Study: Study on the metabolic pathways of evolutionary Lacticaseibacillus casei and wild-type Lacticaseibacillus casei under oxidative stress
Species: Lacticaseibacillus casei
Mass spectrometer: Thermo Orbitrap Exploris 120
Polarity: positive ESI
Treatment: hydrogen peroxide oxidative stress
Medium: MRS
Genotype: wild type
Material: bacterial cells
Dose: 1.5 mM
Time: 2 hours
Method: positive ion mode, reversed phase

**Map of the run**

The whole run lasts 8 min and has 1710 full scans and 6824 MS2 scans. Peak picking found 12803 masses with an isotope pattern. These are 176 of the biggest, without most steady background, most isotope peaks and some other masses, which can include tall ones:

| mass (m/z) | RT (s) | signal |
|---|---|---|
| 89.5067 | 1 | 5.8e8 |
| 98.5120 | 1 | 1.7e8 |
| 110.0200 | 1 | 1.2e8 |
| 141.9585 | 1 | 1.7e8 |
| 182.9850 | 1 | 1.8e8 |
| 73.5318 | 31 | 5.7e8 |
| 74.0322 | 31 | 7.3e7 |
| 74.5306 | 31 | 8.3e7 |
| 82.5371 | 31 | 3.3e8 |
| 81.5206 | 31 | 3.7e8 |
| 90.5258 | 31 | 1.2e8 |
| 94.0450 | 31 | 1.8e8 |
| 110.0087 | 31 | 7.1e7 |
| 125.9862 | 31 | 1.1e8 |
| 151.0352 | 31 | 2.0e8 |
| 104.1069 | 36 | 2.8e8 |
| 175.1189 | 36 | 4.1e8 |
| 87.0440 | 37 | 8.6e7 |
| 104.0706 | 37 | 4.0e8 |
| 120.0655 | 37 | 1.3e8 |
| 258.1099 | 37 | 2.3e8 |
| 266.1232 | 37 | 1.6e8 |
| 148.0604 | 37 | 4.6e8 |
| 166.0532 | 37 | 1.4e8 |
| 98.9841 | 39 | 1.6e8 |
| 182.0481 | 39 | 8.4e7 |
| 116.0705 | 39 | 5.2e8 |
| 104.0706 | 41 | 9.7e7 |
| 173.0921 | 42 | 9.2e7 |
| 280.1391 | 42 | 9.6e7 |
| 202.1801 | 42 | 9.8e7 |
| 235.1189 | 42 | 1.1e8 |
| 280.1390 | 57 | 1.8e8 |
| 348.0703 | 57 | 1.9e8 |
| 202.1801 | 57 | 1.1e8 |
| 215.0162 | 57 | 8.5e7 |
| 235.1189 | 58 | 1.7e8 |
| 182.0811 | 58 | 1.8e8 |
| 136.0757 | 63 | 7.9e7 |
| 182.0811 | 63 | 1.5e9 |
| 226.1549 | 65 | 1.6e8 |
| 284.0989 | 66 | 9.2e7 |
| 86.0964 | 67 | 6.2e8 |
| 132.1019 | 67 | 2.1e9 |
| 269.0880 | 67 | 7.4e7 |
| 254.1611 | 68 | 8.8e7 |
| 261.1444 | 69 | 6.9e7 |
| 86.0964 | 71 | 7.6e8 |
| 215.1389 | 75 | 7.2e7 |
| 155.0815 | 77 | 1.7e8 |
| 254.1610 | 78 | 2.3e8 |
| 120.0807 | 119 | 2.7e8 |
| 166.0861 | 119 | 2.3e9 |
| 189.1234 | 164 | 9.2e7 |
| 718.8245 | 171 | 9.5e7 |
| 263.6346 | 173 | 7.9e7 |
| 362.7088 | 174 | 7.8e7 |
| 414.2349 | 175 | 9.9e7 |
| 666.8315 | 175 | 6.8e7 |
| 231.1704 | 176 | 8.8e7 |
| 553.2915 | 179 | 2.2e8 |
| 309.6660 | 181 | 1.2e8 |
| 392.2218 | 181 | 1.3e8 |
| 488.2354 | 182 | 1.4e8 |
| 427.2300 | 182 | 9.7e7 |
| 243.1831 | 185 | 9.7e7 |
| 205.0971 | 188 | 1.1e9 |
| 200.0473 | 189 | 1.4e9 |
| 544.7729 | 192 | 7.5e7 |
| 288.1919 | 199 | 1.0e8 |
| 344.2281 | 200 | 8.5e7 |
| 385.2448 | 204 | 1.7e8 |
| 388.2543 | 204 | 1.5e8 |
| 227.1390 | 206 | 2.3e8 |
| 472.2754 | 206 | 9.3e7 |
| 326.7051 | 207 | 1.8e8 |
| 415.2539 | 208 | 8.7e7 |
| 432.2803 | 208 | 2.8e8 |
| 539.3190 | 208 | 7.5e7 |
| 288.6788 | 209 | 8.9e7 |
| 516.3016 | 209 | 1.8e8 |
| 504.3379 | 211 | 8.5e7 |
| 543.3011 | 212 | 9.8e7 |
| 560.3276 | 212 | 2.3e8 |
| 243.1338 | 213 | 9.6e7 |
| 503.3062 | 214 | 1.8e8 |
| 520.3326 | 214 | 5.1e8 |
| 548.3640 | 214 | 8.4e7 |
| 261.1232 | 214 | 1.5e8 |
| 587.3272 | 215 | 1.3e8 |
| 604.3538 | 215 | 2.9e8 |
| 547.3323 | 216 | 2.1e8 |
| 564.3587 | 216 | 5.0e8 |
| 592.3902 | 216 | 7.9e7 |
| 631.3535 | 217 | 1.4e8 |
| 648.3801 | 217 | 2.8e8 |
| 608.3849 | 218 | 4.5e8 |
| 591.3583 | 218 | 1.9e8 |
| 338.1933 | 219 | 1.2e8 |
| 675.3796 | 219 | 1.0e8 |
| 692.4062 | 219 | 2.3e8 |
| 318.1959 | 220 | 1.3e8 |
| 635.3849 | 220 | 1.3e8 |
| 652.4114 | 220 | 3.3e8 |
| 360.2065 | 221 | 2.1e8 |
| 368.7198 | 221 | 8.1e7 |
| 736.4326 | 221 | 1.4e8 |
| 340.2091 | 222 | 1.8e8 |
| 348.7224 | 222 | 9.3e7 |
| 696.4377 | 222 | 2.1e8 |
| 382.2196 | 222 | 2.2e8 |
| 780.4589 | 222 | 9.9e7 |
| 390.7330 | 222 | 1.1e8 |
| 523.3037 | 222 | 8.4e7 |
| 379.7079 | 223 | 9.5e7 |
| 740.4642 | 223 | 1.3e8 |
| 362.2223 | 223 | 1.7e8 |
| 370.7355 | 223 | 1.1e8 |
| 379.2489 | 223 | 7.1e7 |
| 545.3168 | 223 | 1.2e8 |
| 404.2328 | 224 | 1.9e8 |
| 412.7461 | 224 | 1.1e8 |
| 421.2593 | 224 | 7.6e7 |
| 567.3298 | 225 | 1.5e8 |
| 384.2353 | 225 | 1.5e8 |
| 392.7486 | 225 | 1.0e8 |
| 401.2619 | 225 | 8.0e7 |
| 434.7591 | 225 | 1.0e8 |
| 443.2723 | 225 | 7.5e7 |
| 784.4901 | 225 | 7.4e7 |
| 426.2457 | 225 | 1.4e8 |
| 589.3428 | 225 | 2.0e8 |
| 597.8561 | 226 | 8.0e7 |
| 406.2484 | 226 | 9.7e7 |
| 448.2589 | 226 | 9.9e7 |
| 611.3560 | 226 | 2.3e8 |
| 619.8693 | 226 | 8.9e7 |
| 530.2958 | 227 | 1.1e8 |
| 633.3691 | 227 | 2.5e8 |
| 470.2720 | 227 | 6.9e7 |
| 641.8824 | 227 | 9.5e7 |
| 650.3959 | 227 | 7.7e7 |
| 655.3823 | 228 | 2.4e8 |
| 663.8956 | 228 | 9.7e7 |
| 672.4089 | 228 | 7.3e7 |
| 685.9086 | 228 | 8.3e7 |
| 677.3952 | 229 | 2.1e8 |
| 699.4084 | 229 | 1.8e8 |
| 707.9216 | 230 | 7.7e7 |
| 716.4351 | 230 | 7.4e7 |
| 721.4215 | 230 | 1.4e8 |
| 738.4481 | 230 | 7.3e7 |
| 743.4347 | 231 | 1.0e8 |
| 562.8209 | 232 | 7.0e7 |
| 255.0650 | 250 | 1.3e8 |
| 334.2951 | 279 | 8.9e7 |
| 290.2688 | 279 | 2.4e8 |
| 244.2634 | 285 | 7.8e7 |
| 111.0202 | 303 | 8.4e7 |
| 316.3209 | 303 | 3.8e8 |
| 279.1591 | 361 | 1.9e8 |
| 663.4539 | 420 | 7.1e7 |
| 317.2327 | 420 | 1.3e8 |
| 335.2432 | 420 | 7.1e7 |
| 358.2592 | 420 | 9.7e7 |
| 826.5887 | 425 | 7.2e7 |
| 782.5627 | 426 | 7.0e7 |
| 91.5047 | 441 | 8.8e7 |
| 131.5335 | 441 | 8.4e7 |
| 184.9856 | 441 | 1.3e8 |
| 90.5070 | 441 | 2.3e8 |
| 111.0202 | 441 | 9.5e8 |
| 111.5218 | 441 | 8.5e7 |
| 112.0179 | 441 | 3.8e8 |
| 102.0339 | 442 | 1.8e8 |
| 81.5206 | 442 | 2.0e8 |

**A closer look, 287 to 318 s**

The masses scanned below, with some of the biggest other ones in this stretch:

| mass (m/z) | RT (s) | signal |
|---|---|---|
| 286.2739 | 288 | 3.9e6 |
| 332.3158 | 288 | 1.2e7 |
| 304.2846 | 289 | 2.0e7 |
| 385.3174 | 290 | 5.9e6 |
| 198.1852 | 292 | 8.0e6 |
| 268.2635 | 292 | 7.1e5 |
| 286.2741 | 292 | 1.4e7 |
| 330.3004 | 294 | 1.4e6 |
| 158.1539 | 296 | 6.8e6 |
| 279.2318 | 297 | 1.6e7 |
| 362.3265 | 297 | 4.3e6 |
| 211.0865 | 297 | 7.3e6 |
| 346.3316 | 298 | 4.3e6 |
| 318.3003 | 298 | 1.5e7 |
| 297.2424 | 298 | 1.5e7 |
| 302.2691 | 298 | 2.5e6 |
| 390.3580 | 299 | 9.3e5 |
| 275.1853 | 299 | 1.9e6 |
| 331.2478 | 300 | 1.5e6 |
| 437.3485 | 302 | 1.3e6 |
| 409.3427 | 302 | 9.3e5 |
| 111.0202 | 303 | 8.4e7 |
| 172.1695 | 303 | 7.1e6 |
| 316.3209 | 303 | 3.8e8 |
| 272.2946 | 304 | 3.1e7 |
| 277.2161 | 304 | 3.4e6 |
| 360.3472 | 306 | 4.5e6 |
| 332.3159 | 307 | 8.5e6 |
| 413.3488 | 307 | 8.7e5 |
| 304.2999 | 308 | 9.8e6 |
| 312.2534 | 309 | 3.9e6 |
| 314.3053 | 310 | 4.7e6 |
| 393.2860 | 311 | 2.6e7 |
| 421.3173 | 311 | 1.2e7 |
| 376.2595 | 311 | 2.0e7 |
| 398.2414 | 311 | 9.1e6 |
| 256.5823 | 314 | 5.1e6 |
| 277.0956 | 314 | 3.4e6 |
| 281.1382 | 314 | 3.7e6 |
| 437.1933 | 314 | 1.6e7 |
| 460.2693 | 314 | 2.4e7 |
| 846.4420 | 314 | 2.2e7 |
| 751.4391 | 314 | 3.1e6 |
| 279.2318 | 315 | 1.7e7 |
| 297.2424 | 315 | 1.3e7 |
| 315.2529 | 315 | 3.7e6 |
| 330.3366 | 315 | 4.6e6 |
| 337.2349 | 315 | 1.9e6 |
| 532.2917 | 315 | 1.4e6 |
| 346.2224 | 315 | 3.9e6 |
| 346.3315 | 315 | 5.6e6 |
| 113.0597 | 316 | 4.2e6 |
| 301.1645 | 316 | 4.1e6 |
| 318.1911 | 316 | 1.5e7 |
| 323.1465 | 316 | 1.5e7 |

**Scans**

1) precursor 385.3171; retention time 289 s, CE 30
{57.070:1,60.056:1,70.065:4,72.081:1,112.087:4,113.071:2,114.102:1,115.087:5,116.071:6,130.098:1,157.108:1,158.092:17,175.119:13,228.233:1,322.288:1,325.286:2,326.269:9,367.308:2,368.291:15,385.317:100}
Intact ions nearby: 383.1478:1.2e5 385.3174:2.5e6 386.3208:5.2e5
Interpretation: [M+H]+ of C14:0 N-Acyl Arginine (C20H40N4O3); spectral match. CCCCCCCCCCCCCC(=O)NC(CCCNC(=N)N)C(=O)O Branching and double-bond position are not determined by this spectrum.

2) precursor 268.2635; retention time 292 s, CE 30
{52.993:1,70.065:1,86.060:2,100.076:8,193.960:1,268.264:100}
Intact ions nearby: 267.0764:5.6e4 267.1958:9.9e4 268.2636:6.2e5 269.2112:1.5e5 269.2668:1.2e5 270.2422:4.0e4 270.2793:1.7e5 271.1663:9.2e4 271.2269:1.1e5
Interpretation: Assigned ions: 100.076 C5H10NO+, 86.060 C4H8NO+. Composition C17H34NO+; not identified further.

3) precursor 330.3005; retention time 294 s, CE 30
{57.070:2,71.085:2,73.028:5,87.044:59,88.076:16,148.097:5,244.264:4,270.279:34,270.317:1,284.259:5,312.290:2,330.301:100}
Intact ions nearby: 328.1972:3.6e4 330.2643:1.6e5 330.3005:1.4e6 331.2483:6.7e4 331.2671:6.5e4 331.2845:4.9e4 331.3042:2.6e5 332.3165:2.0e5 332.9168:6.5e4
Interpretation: Fragments: 270.279 C17H36NO+, 87.044 C4H7O2+. Composition C19H40NO3+; not identified further.
Structure candidates for C19H39NO3 [M+H]+, most likely first: CCCCCCCCCCCCCN(CCO)CCOC(C)=O (in silico): 0.14 | other: 0.86

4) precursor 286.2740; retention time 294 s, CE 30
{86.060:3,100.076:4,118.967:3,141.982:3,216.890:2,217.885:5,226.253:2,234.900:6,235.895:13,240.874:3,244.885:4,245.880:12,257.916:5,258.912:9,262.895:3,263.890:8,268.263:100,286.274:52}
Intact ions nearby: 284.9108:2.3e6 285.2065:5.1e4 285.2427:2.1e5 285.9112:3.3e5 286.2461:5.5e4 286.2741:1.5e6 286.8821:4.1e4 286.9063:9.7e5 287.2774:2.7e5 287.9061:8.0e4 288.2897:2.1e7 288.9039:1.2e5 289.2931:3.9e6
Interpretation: Assigned product ions: 268.263 C17H34NO+, 100.076 C5H10NO+. Composition C17H36NO2+; not identified further.

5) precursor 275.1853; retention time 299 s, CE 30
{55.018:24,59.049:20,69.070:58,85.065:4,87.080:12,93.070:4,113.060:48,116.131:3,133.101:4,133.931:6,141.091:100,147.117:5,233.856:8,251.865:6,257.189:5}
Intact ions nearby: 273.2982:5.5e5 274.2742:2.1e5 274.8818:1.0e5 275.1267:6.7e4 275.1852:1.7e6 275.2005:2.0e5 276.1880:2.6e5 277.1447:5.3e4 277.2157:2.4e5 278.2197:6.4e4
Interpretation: Peaks explained: 141.091 C8H13O2+, 113.060 C6H9O2+, 87.080 C5H11O+, 69.070 C5H9+, 59.049 C3H7O+, 55.018 C3H3O+. Likely formula C14H26O5 ([M+H]+, ion C14H27O5+).

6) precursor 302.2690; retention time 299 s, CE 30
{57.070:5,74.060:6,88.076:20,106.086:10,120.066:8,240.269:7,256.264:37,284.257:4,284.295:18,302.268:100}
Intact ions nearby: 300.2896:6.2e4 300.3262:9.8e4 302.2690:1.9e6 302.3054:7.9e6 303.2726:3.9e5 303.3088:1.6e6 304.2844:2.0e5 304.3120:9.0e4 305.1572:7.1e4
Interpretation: Likely formula C17H35NO3 ([M+H]+, ion C17H36NO3+).

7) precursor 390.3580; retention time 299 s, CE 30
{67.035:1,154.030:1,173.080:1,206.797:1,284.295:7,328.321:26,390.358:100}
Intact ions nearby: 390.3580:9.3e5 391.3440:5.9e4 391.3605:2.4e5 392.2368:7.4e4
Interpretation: Tentative composition C22H48NO4+.
Structure candidates for C22H47NO4 [M+H]+, most likely first: CCCCCCCCCCCCCCN(CCOCCO)CCOCCO: 0.26 | other: 0.74

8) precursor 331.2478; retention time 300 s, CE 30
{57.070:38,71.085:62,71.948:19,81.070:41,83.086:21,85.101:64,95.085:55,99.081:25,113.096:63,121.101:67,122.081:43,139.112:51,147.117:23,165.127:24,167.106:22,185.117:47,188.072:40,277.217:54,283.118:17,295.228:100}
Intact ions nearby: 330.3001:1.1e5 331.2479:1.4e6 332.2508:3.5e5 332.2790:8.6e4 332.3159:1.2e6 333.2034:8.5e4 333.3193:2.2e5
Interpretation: Fragment formulas: 295.228 C18H31O3+, 121.101 C9H13+, 85.101 C6H13+. Likely formula C18H34O5 ([M+H]+, ion C18H35O5+). Likely class: Fatty Acyls.

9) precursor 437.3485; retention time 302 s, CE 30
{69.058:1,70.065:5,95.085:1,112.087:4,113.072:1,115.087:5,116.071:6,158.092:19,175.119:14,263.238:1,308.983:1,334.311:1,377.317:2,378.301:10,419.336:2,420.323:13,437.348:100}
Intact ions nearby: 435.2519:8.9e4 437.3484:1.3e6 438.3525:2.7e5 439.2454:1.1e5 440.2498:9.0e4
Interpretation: Assigned ions: 420.323 C24H42N3O3+, 175.119 C6H15N4O2+, 158.092 C6H12N3O2+. Likely formula C24H44N4O3 ([M+H]+, ion C24H45N4O3+). Likely class: Carboxylic acids and derivatives.

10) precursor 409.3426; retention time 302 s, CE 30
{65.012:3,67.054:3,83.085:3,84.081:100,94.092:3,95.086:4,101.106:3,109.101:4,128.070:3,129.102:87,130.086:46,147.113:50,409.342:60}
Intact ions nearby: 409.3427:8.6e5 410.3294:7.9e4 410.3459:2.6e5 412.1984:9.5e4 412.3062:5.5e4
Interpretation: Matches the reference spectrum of FA 18:2 amide of lysine: C24H44N2O3, ion [M+H]+.

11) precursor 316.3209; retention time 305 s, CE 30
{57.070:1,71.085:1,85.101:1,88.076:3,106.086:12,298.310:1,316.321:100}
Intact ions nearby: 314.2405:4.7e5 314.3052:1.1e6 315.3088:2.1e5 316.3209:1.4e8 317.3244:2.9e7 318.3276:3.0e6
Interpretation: Assigned ions: 298.310 C19H40NO+, 85.101 C6H13+, 71.085 C5H11+, 57.070 C4H9+. Composition C19H42NO2+; not identified further.

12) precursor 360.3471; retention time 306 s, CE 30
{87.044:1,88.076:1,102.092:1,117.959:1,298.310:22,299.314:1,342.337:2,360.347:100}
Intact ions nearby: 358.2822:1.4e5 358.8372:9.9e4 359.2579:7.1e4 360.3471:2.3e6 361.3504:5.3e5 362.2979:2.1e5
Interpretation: Assigned ions: 342.337 C21H44NO2+, 298.310 C19H40NO+, 88.076 C4H10NO+. Likely formula C21H45NO3 ([M+H]+, ion C21H46NO3+).
Structure candidates for C21H45NO3 [M+H]+, most likely first: CCCCCCCCCCCCCCCN(CCO)CCOCCO (in silico): 0.21 | other: 0.79

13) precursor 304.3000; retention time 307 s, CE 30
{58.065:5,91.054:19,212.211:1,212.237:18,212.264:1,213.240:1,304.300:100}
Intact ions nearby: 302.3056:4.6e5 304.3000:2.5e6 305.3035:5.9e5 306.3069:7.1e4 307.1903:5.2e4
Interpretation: Fragments: 212.237 C14H30N+, 91.054 C7H7+, 58.065 C3H8N+. Composition C21H38N+; not identified further. Likely class: Benzene and substituted derivatives.

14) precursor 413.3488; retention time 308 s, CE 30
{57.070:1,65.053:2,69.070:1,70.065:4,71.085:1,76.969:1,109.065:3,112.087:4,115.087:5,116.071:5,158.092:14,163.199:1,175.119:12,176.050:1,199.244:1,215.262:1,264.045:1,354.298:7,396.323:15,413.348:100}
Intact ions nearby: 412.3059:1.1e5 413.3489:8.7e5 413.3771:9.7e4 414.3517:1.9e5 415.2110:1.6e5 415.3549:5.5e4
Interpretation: The precursor loses H3N (ammonia) to 396.323. C22H44N4O3, [M+H]+: C16:0 N-Acyl Arginine or an isomer (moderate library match). CCCCCCCCCCCCCCCC(=O)NC(CCCN=C(N)N)C(=O)O Chain, branch and double-bond positions are not determined.

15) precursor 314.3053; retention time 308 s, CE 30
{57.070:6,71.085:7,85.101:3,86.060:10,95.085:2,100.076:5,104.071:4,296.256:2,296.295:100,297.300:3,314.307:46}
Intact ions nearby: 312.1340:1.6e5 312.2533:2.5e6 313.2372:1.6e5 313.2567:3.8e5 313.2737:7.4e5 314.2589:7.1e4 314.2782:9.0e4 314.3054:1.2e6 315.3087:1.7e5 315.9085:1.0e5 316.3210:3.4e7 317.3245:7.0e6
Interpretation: Assigned ions: 296.295 C19H38NO+, 86.060 C4H8NO+, 71.085 C5H11+, 57.070 C4H9+. Likely formula C19H39NO2 ([M+H]+, ion C19H40NO2+).

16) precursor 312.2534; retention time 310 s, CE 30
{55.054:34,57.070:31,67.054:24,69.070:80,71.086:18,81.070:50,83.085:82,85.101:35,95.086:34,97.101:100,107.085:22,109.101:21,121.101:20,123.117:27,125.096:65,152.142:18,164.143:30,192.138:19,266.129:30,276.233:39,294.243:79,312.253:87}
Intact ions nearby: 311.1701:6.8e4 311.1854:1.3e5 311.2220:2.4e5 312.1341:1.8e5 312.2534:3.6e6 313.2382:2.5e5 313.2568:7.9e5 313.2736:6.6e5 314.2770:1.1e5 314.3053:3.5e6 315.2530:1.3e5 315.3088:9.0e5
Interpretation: Fragment formulas: 97.101 C7H13+, 83.085 C6H11+, 69.070 C5H9+. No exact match. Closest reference: 12-Hydroxy lauric acid, O=C(O)CCCCCCCCCCCO ([M+H-H2O]+ 199.1693), shifted by +113.0841 (+C6H11NO). Ion formula C18H34NO3+. The link is tentative.

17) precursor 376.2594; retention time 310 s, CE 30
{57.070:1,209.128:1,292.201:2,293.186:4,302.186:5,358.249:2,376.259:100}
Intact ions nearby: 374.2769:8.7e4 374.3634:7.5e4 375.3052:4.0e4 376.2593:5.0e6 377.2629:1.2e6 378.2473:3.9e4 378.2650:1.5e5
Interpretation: Fragment formulas: 358.249 C21H32N3O2+, 302.186 C17H24N3O2+, 293.186 C16H25N2O3+, 292.201 C16H26N3O2+. Composition C21H34N3O3+; not identified further. Likely class: Benzene and substituted derivatives.

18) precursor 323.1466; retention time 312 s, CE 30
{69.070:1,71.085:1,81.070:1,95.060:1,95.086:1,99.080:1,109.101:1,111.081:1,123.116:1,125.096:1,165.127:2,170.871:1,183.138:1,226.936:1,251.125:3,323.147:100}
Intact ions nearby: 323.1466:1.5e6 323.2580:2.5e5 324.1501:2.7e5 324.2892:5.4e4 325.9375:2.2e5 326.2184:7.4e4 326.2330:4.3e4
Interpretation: Likely formula C15H24O6 ([M+Na]+, ion C15H24NaO6+). Another ion of the same compound would help confirm this.

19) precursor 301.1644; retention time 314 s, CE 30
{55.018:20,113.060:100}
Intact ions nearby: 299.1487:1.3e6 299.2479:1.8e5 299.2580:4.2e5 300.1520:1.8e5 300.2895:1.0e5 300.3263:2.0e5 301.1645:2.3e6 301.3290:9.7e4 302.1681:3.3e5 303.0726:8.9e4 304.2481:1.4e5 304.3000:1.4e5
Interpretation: Comes out with scan 18, and together they fit one molecule, C15H24O6, as [M+Na]+ there and [M+H]+ here. So this ion is probably C15H25O6+.
Structure candidates for C15H24O6 [M+H]+, most likely first: 2-[2-(2-prop-2-enoyloxypropoxy)propoxy]propyl prop-2-enoate, C=CC(=O)OCC(C)OCC(C)OCC(C)OC(=O)C=C: 0.33 | C=CC(=O)OCC(C)OCC(C)OC(C)COC(=O)C=C: 0.12 | C=CC(=O)OC(C)COCC(C)OCC(C)OC(=O)C=C: 0.10 | 3-[3-(3-prop-2-enoyloxypropoxy)propoxy]propyl prop-2-enoate, C=CC(=O)OCCCOCCCOCCCOC(=O)C=C: 0.03 | other: 0.42

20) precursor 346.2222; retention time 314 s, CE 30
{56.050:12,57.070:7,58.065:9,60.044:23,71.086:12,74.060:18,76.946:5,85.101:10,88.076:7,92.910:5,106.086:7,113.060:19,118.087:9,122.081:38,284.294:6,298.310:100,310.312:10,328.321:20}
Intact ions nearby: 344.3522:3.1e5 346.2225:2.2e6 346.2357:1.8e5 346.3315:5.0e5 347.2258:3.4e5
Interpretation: Fragments: 122.081 C4H12NO3+, 113.060 C6H9O2+, 74.060 C3H8NO+, 71.086 C5H11+, 60.044 C2H6NO+, 56.050 C3H6N+. Tentative composition C17H32NO6+.

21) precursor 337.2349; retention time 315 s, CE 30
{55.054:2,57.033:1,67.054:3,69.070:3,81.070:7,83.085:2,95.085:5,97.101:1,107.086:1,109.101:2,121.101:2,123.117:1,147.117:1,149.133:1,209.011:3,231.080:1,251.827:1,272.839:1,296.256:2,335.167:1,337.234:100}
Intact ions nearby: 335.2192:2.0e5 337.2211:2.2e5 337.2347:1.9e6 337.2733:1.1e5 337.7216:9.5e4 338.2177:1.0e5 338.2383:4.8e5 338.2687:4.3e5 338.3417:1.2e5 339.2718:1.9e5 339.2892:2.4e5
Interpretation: Fragment formulas: 95.085 C7H11+, 81.070 C6H9+, 67.054 C5H7+. Tentative composition C18H34NaO4+.

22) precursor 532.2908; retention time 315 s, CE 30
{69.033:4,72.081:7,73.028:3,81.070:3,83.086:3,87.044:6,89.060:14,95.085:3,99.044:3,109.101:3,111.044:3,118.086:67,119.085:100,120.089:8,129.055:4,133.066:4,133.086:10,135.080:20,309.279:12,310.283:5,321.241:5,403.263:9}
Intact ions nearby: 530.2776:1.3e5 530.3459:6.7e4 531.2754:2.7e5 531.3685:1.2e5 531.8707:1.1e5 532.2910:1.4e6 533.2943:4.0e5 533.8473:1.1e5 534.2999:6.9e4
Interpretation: Formula candidates: C29H42NO8+, score 0.80. If C29H42NO8+: peaks explained: 403.263 C28H35O2+, 309.279 C20H37O2+, 135.080 C9H11O+, 119.085 C9H11+.

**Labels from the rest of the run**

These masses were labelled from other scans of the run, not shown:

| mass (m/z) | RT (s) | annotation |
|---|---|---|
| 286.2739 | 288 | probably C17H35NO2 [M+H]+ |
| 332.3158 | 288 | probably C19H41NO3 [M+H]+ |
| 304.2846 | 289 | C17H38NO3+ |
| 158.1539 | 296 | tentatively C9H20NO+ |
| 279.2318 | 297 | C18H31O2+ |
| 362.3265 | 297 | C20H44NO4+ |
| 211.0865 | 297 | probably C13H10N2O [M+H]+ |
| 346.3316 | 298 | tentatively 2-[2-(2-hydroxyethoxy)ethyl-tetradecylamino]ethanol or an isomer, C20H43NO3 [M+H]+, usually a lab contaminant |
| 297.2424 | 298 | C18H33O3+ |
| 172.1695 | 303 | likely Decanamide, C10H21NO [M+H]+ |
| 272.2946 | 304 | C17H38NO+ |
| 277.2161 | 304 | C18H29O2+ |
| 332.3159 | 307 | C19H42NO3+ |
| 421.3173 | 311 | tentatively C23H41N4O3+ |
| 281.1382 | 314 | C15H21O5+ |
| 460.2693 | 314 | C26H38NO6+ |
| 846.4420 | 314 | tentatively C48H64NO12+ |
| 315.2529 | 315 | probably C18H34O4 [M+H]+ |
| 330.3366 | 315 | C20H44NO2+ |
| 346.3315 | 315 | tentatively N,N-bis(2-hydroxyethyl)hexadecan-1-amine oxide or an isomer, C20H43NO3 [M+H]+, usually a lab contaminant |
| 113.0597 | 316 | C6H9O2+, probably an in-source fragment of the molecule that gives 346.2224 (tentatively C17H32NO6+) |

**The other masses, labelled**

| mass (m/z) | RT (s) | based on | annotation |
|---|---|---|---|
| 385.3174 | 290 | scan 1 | putatively C14:0 N-Acyl Arginine or an isomer, C20H40N4O3 [M+H]+ |
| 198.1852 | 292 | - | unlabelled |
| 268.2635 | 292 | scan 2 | C17H34NO+ |
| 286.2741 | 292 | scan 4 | C17H36NO2+ |
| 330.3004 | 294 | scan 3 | C19H40NO3+ |
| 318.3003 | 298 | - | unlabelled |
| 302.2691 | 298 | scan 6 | probably C17H35NO3 [M+H]+ |
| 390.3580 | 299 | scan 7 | tentatively C22H48NO4+ |
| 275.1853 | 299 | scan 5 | probably C14H26O5 [M+H]+ |
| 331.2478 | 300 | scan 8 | probably C18H34O5 [M+H]+ |
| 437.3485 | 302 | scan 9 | probably C24H44N4O3 [M+H]+ |
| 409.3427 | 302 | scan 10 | putatively FA 18:2 amide of lysine, C24H44N2O3 [M+H]+ |
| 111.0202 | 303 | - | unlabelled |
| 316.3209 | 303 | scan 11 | C19H42NO2+ |
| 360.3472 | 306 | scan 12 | probably C21H45NO3 [M+H]+ |
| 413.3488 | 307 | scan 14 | tentatively C16:0 N-Acyl Arginine or an isomer, C22H44N4O3 [M+H]+ |
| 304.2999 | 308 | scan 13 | C21H38N+ |
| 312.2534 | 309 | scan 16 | C18H34NO3+ |
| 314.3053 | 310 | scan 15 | probably C19H39NO2 [M+H]+ |
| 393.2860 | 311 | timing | probably [M+NH4]+ of the molecule that gives 376.2595 (C21H33N3O3) |
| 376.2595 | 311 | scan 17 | C21H34N3O3+, which with 398.2414 and 393.2860 fits [M+H]+ of C21H33N3O3 |
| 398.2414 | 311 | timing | probably [M+Na]+ of the molecule that gives 376.2595 (C21H33N3O3) |
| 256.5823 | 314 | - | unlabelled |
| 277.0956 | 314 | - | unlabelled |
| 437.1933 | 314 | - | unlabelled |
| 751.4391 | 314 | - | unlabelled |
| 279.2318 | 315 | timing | probably [M+H-2H2O]+ of the molecule that gives 315.2529 (C18H34O4) |
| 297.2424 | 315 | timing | probably [M+H-H2O]+ of the molecule that gives 315.2529 (C18H34O4) |
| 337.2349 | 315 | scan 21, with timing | probably [M+Na]+ of the molecule that gives 315.2529 (C18H34O4) |
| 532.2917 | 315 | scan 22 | unlabelled |
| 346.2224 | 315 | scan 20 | tentatively C17H32NO6+ |
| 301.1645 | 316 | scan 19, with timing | probably [M+H]+ of the molecule that gives 323.1465 (C15H24O6) |
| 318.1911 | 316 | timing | probably [M+NH4]+ of the molecule that gives 323.1465 (C15H24O6) |
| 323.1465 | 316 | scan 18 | probably C15H24O6 [M+Na]+ |

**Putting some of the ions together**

- At 311 s, 3 masses probably come from one molecule, C21H33N3O3: 376.2595 [M+H]+, 398.2414 [M+Na]+ and 393.2860 [M+NH4]+.
- At 315 s, 4 masses probably come from one molecule, C18H34O4: 315.2529 [M+H]+, 337.2349 [M+Na]+, 297.2424 [M+H-H2O]+ and 279.2318 [M+H-2H2O]+.
- At 316 s, 3 masses probably come from one molecule, C15H24O6: 323.1465 [M+Na]+, 301.1645 [M+H]+ and 318.1911 [M+NH4]+.